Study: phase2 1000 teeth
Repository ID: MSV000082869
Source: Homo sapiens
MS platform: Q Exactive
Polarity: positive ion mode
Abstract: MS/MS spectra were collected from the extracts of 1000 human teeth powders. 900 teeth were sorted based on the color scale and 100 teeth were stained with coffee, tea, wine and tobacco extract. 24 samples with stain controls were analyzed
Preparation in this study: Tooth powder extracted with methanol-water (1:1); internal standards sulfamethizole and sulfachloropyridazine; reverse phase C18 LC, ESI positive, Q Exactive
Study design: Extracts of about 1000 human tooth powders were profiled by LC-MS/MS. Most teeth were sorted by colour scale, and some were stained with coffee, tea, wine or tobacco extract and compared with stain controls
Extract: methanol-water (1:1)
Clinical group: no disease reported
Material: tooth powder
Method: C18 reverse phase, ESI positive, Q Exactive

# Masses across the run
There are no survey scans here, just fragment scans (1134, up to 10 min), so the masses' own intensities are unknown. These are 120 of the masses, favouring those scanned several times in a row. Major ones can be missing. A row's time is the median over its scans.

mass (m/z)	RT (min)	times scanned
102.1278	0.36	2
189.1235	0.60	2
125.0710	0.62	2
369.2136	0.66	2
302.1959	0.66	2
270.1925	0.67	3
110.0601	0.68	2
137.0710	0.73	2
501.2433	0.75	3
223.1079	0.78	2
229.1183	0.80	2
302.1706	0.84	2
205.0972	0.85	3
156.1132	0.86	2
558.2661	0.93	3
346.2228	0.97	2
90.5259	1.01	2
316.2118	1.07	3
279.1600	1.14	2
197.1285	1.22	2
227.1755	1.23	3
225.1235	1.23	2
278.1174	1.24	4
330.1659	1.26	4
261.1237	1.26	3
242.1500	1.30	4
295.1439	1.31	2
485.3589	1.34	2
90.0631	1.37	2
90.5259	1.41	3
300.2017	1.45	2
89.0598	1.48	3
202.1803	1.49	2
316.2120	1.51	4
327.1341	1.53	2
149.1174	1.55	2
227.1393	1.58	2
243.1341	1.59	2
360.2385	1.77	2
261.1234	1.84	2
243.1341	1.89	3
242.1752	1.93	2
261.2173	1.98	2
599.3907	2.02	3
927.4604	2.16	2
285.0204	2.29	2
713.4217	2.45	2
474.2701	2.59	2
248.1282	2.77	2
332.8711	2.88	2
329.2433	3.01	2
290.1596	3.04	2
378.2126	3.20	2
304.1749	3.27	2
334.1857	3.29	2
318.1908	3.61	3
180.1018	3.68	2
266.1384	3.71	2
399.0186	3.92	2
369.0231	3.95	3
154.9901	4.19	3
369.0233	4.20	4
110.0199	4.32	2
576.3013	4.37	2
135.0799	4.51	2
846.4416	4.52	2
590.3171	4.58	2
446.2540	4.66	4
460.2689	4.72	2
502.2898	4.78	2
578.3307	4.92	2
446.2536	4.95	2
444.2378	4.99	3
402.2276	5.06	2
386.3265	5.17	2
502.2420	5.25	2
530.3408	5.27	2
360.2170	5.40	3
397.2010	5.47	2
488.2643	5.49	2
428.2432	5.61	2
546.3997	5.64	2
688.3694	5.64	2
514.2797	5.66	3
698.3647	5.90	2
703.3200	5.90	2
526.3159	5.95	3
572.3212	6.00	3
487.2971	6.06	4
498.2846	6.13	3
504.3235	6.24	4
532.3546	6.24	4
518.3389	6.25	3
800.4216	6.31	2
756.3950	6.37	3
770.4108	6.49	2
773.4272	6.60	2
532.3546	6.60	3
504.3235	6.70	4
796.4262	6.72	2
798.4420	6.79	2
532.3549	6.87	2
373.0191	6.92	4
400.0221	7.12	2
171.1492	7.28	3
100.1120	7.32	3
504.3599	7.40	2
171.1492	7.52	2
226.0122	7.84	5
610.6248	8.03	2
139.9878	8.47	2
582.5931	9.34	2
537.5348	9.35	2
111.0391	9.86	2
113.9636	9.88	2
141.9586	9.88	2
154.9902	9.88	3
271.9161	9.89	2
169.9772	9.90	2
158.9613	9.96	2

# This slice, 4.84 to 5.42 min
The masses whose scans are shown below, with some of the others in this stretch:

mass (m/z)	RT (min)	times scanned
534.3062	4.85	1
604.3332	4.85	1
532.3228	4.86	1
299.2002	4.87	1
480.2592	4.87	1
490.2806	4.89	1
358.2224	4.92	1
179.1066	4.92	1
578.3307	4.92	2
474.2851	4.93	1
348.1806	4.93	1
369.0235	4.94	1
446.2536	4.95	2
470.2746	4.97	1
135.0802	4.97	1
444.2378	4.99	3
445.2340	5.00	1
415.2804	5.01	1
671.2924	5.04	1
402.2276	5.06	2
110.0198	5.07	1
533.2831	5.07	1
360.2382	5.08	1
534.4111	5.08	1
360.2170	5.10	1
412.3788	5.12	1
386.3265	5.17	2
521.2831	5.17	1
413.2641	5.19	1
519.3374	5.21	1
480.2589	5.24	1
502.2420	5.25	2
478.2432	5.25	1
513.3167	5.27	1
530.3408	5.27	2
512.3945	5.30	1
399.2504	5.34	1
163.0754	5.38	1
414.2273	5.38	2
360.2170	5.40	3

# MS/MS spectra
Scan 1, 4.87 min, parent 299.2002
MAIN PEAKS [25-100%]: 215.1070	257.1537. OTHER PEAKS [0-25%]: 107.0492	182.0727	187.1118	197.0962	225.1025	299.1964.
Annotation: Ion formula probably C20H27O2+.
Annotated peaks: m/z 257.1537 C17H21O2+ loss of C3H6 | m/z 215.1070 C14H15O2+ loss of C6H12 | m/z 197.0962 C14H13O+

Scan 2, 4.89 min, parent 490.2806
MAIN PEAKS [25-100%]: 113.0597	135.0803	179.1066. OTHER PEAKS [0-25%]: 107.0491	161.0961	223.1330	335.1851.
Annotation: Ion C27H40NO7+, likely [M+NH4]+ of C27H36O7; structure open. Class: Benzene and substituted derivatives.
Annotated peaks: m/z 223.1330 C13H19O3+ | m/z 179.1066 C11H15O2+ | m/z 135.0803 C9H11O+ | m/z 113.0597 C6H9O2+

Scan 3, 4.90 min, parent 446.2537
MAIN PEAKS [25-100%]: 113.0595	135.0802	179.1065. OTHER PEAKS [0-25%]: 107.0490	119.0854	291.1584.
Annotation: Ion C25H36NO6+, likely [M+NH4]+ of C25H32O6; structure open. Class: Benzene and substituted derivatives.
Annotated peaks: m/z 291.1584 C17H23O4+ | m/z 179.1065 C11H15O2+ | m/z 135.0802 C9H11O+ | m/z 113.0595 C6H9O2+ | m/z 107.0490 C7H7O+
Chance of each structure for C25H32O6 [M+NH4]+: C=C(C)C(=O)OCCOCCOc1ccc(C(C)(C)c2ccc(OCCO)cc2)cc1 46% | not listed 54%

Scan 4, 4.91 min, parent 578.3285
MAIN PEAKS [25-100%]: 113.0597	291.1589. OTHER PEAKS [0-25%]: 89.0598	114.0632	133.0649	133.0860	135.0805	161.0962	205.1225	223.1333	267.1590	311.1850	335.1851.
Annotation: Ion C31H48NO9+, likely [M+NH4]+ of C31H44O9; structure open. Class: Benzene and substituted derivatives.
Annotated peaks: m/z 335.1851 C19H27O5+ | m/z 311.1850 C17H27O5+ | m/z 291.1589 C17H23O4+ | m/z 267.1590 C15H23O4+ | m/z 161.0962 C11H13O+ | m/z 135.0805 C9H11O+ | m/z 113.0597 C6H9O2+
Chance of each structure for C31H44O9 [M+NH4]+: C=C(C)C(=O)OCCOCCOc1ccc(C(C)(C)c2ccc(OCCOCCOCCOCCO)cc2)cc1 (in silico) 19% | not listed 81%

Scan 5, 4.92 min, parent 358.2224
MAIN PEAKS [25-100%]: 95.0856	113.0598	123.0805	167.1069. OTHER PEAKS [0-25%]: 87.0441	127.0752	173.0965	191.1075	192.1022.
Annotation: Composition C18H32NO6+; not identified further. Class: Carboxylic acids and derivatives.
Annotated peaks: m/z 192.1022 C11H14NO2+ | m/z 167.1069 C10H15O2+ | m/z 123.0805 C8H11O+ | m/z 113.0598 C6H9O2+ | m/z 95.0856 C7H11+ | m/z 87.0441 C4H7O2+

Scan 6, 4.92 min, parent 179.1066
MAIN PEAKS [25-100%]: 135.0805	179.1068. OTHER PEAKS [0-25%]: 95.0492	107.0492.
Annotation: Composition C11H15O2+; not identified further. Possibly formed in the source.
Annotated peaks: m/z 179.1068 C11H15O2+ precursor | m/z 135.0805 C9H11O+ loss of C2H4O | m/z 107.0492 C7H7O+ loss of C4H8O

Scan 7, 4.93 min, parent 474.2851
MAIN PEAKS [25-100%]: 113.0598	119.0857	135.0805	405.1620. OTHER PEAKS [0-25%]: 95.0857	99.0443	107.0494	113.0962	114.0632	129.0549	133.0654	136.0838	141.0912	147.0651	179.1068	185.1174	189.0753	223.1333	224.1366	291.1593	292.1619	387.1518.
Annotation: Ion C27H40NO6+, likely [M+NH4]+ of C27H36O6; structure open. Class: Benzene and substituted derivatives.
Annotated peaks: m/z 291.1593 C17H23O4+ | m/z 223.1333 C13H19O3+ | m/z 189.0753 C8H13O5+ | m/z 179.1068 C11H15O2+ | m/z 141.0912 C8H13O2+ | m/z 135.0805 C9H11O+ | m/z 119.0857 C9H11+ | m/z 113.0962 C7H13O+ | m/z 113.0598 C6H9O2+ | m/z 107.0494 C7H7O+ | m/z 99.0443 C5H7O2+ | m/z 95.0857 C7H11+

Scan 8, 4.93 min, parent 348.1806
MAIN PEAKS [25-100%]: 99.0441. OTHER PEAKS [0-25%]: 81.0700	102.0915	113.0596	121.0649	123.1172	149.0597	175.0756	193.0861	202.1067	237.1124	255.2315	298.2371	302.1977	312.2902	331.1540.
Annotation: Ion C19H26NO5+, likely [M+NH4]+ of C19H22O5; structure open.
Annotated peaks: m/z 237.1124 C13H17O4+ | m/z 193.0861 C11H13O3+ | m/z 121.0649 C8H9O+ | m/z 99.0441 C5H7O2+
Chance of each structure for C19H22O5 [M+NH4]+: O=C(CCOCCOc1ccccc1)OCCOc1ccccc1 (in silico) 18% | not listed 82%

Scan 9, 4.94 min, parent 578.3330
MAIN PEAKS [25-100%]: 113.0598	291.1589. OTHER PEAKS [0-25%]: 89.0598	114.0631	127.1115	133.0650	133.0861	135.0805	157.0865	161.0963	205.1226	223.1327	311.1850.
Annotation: Ion C31H48NO9+, likely [M+NH4]+ of C31H44O9; structure open. Class: Benzene and substituted derivatives.
Annotated peaks: m/z 311.1850 C17H27O5+ | m/z 291.1589 C17H23O4+ | m/z 161.0963 C11H13O+ | m/z 135.0805 C9H11O+ | m/z 113.0598 C6H9O2+
Chance of each structure for C31H44O9 [M+NH4]+: C=C(C)C(=O)OCCOCCOc1ccc(C(C)(C)c2ccc(OCCOCCOCCOCCO)cc2)cc1 (in silico) 19% | not listed 81%

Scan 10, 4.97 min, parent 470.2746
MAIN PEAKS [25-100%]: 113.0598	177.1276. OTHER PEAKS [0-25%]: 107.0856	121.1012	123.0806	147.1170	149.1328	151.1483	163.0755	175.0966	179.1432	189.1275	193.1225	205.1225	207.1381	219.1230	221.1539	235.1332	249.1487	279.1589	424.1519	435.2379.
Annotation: Ion C24H40NO8+, likely [M+NH4]+ of C24H36O8; structure open.
Annotated peaks: m/z 249.1487 C15H21O3+ | m/z 207.1381 C13H19O2+ | m/z 205.1225 C13H17O2+ | m/z 179.1432 C12H19O+ | m/z 177.1276 C12H17O+ | m/z 121.1012 C9H13+ | m/z 113.0598 C6H9O2+

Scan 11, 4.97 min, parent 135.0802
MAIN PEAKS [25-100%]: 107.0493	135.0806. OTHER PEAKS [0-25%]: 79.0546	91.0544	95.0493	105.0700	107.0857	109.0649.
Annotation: Composition C9H11O+; not identified further. Class: Phenol ethers.
Annotated peaks: m/z 135.0806 C9H11O+ precursor | m/z 107.0857 C8H11+ loss of CO | m/z 107.0493 C7H7O+ loss of C2H4 | m/z 95.0493 C6H7O+ loss of C3H4

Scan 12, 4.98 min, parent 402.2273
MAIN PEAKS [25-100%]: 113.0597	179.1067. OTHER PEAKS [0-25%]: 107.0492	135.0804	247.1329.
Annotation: Ion C23H32NO5+, likely [M+NH4]+ of C23H28O5; structure open. Class: Benzene and substituted derivatives.
Annotated peaks: m/z 247.1329 C15H19O3+ | m/z 179.1067 C11H15O2+ | m/z 135.0804 C9H11O+ | m/z 113.0597 C6H9O2+
Chance of each structure for C23H28O5 [M+NH4]+: C=C(C)C(=O)OCCOc1ccc(C(C)(C)c2ccc(OCCO)cc2)cc1 (in silico) 20% | not listed 80%

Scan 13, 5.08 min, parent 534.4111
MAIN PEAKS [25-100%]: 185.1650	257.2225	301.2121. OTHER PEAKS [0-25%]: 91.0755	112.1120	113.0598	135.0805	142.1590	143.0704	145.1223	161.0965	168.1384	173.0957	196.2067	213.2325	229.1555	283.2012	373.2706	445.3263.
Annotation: Low-mass fragments fit 113.0598 C6H9O2+, 91.0755 C4H11O2+. Tentative formulas, best first: C27H56N3O7+ 0.18. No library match.

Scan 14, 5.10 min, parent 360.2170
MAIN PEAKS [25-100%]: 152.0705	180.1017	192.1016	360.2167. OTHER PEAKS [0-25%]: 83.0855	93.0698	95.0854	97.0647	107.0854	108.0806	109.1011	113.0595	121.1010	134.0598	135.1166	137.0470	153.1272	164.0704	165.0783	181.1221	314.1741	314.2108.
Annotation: Composition C21H30NO4+; not identified further.
Annotated peaks: m/z 360.2167 C21H30NO4+ precursor | m/z 192.1016 C11H14NO2+ | m/z 180.1017 C10H14NO2+ | m/z 164.0704 C9H10NO2+ | m/z 153.1272 C10H17O+ | m/z 152.0705 C8H10NO2+ | m/z 135.1166 C10H15+ | m/z 134.0598 C8H8NO+ | m/z 109.1011 C8H13+ | m/z 108.0806 C7H10N+ | m/z 107.0854 C8H11+ | m/z 97.0647 C6H9O+ | m/z 95.0854 C7H11+

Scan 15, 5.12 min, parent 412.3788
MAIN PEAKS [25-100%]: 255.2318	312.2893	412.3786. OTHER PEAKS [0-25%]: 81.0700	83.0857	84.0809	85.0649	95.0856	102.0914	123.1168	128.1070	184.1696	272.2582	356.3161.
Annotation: Ion C25H50NO3+, likely [M+H]+ of C25H49NO3; structure open. Class: Fatty Acyls.
Annotated peaks: m/z 412.3786 C25H50NO3+ precursor | m/z 312.2893 C19H38NO2+ | m/z 272.2582 C16H34NO2+ | m/z 255.2318 C16H31O2+ | m/z 123.1168 C9H15+ | m/z 102.0914 C5H12NO+ | m/z 85.0649 C5H9O+ | m/z 84.0809 C5H10N+
Chance of each structure for C25H49NO3 [M+H]+: CCCCCCCCCCCCCC(=O)OCCN1C(C)(C)CC(O)CC1(C)C (in silico) 18% | not listed 82%

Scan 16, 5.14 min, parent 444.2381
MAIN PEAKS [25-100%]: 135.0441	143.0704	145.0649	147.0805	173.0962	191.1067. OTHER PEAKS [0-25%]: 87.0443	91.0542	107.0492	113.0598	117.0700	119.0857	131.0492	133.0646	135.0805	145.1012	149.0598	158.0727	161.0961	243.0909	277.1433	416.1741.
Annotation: Ion C25H34NO6+, likely [M+NH4]+ of C25H30O6; structure open. Class: Benzene and substituted derivatives.
Annotated peaks: m/z 277.1433 C16H21O4+ | m/z 191.1067 C12H15O2+ | m/z 173.0962 C12H13O+ | m/z 161.0961 C11H13O+ | m/z 158.0727 C11H10O+• | m/z 149.0598 C9H9O2+ | m/z 147.0805 C10H11O+ | m/z 145.1012 C11H13+ | m/z 145.0649 C10H9O+ | m/z 143.0704 C7H11O3+ | m/z 135.0805 C9H11O+ | m/z 135.0441 C8H7O2+ | m/z 133.0646 C9H9O+ | m/z 131.0492 C9H7O+ | m/z 119.0857 C9H11+ | m/z 117.0700 C9H9+ | m/z 113.0598 C6H9O2+ | m/z 107.0492 C7H7O+ | m/z 91.0542 C7H7+ | m/z 87.0443 C4H7O2+
Chance of each structure for C25H30O6 [M+NH4]+: C=C(C)C(=O)OCC(O)COc1ccc(C(C)(C)c2ccc(OCC3CO3)cc2)cc1 49% | not listed 51%

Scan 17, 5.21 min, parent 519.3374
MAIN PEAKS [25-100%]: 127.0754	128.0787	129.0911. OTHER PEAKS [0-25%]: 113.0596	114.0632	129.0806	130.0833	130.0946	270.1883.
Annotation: Low-mass fragments fit 129.0911 C7H13O2+, 127.0754 C7H11O2+. Formula: undetermined. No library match.

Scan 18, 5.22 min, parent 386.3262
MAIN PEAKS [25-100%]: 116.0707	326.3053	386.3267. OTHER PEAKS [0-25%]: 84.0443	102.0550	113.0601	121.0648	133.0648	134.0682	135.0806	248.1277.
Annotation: Composition C22H44NO4+; not identified further.
Annotated peaks: m/z 386.3267 C22H44NO4+ precursor | m/z 326.3053 C20H40NO2+ loss of C2H4O2 | m/z 135.0806 C9H11O+ | m/z 133.0648 C9H9O+ | m/z 121.0648 C8H9O+ | m/z 116.0707 C5H10NO2+

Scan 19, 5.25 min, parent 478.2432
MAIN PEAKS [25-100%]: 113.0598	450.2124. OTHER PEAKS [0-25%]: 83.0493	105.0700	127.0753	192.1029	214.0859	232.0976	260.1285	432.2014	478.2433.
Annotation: Ion C25H36NO8+, likely [M+H]+ of C25H35NO8; structure open.
Annotated peaks: m/z 478.2433 C25H36NO8+ precursor | m/z 450.2124 C23H32NO8+ loss of C2H4 | m/z 432.2014 C23H30NO7+ loss of C2H6O | m/z 260.1285 C15H18NO3+ | m/z 192.1029 C11H14NO2+ | m/z 127.0753 C7H11O2+ | m/z 113.0598 C6H9O2+ | m/z 105.0700 C8H9+

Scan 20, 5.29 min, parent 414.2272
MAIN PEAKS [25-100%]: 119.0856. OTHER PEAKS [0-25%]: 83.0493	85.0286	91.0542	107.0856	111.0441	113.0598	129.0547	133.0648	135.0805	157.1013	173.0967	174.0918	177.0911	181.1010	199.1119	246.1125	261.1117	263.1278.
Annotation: Composition C24H32NO5+; not identified further.
Annotated peaks: m/z 263.1278 C15H19O4+ | m/z 246.1125 C14H16NO3+ | m/z 135.0805 C9H11O+ | m/z 119.0856 C9H11+ | m/z 111.0441 C6H7O2+ | m/z 107.0856 C8H11+ | m/z 83.0493 C5H7O+

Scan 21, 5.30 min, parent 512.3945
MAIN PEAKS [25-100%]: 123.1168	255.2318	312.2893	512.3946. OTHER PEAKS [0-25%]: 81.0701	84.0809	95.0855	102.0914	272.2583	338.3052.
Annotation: Ion formula probably C29H54NO6+.
Annotated peaks: m/z 512.3946 C29H54NO6+ precursor | m/z 338.3052 C21H40NO2+ | m/z 312.2893 C19H38NO2+ | m/z 255.2318 C16H31O2+ | m/z 123.1168 C9H15+ | m/z 102.0914 C5H12NO+ | m/z 84.0809 C5H10N+ | m/z 81.0701 C6H9+

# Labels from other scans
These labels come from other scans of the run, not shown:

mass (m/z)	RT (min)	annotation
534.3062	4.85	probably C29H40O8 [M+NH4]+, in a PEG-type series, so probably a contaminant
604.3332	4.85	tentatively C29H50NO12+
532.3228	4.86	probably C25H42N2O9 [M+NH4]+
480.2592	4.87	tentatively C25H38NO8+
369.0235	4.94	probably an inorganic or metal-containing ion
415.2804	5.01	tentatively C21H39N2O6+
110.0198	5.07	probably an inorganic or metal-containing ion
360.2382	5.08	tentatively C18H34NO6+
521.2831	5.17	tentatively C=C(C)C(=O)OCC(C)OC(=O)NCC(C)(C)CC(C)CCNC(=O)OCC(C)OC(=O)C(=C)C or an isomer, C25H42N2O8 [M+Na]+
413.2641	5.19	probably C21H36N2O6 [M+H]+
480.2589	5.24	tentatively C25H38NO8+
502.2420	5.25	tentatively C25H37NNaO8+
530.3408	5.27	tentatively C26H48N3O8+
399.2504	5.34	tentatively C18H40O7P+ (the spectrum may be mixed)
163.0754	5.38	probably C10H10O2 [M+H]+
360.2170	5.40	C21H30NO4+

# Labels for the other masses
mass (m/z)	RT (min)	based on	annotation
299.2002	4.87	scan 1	tentatively C20H27O2+
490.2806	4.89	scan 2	probably C27H36O7 [M+NH4]+, in a PEG-type series, so probably a contaminant
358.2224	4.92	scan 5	C18H32NO6+
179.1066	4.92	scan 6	C11H15O2+
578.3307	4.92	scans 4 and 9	probably C31H44O9 [M+NH4]+, in a PEG-type series, so probably a contaminant
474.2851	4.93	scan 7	probably C27H36O6 [M+NH4]+
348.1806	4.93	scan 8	probably C19H22O5 [M+NH4]+
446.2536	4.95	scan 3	probably C25H32O6 [M+NH4]+, in a PEG-type series, so probably a contaminant
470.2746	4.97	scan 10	probably C24H36O8 [M+NH4]+
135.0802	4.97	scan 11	C9H11O+
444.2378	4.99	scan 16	probably C25H30O6 [M+NH4]+
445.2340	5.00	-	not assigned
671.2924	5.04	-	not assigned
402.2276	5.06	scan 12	probably C23H28O5 [M+NH4]+, in a PEG-type series, so probably a contaminant
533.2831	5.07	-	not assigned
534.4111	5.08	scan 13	not assigned
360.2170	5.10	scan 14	C21H30NO4+
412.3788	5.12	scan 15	probably C25H49NO3 [M+H]+
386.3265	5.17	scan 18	C22H44NO4+
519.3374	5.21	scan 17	not assigned
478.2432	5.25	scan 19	probably C25H35NO8 [M+H]+
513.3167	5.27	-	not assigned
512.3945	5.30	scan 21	tentatively C29H54NO6+
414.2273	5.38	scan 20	C24H32NO5+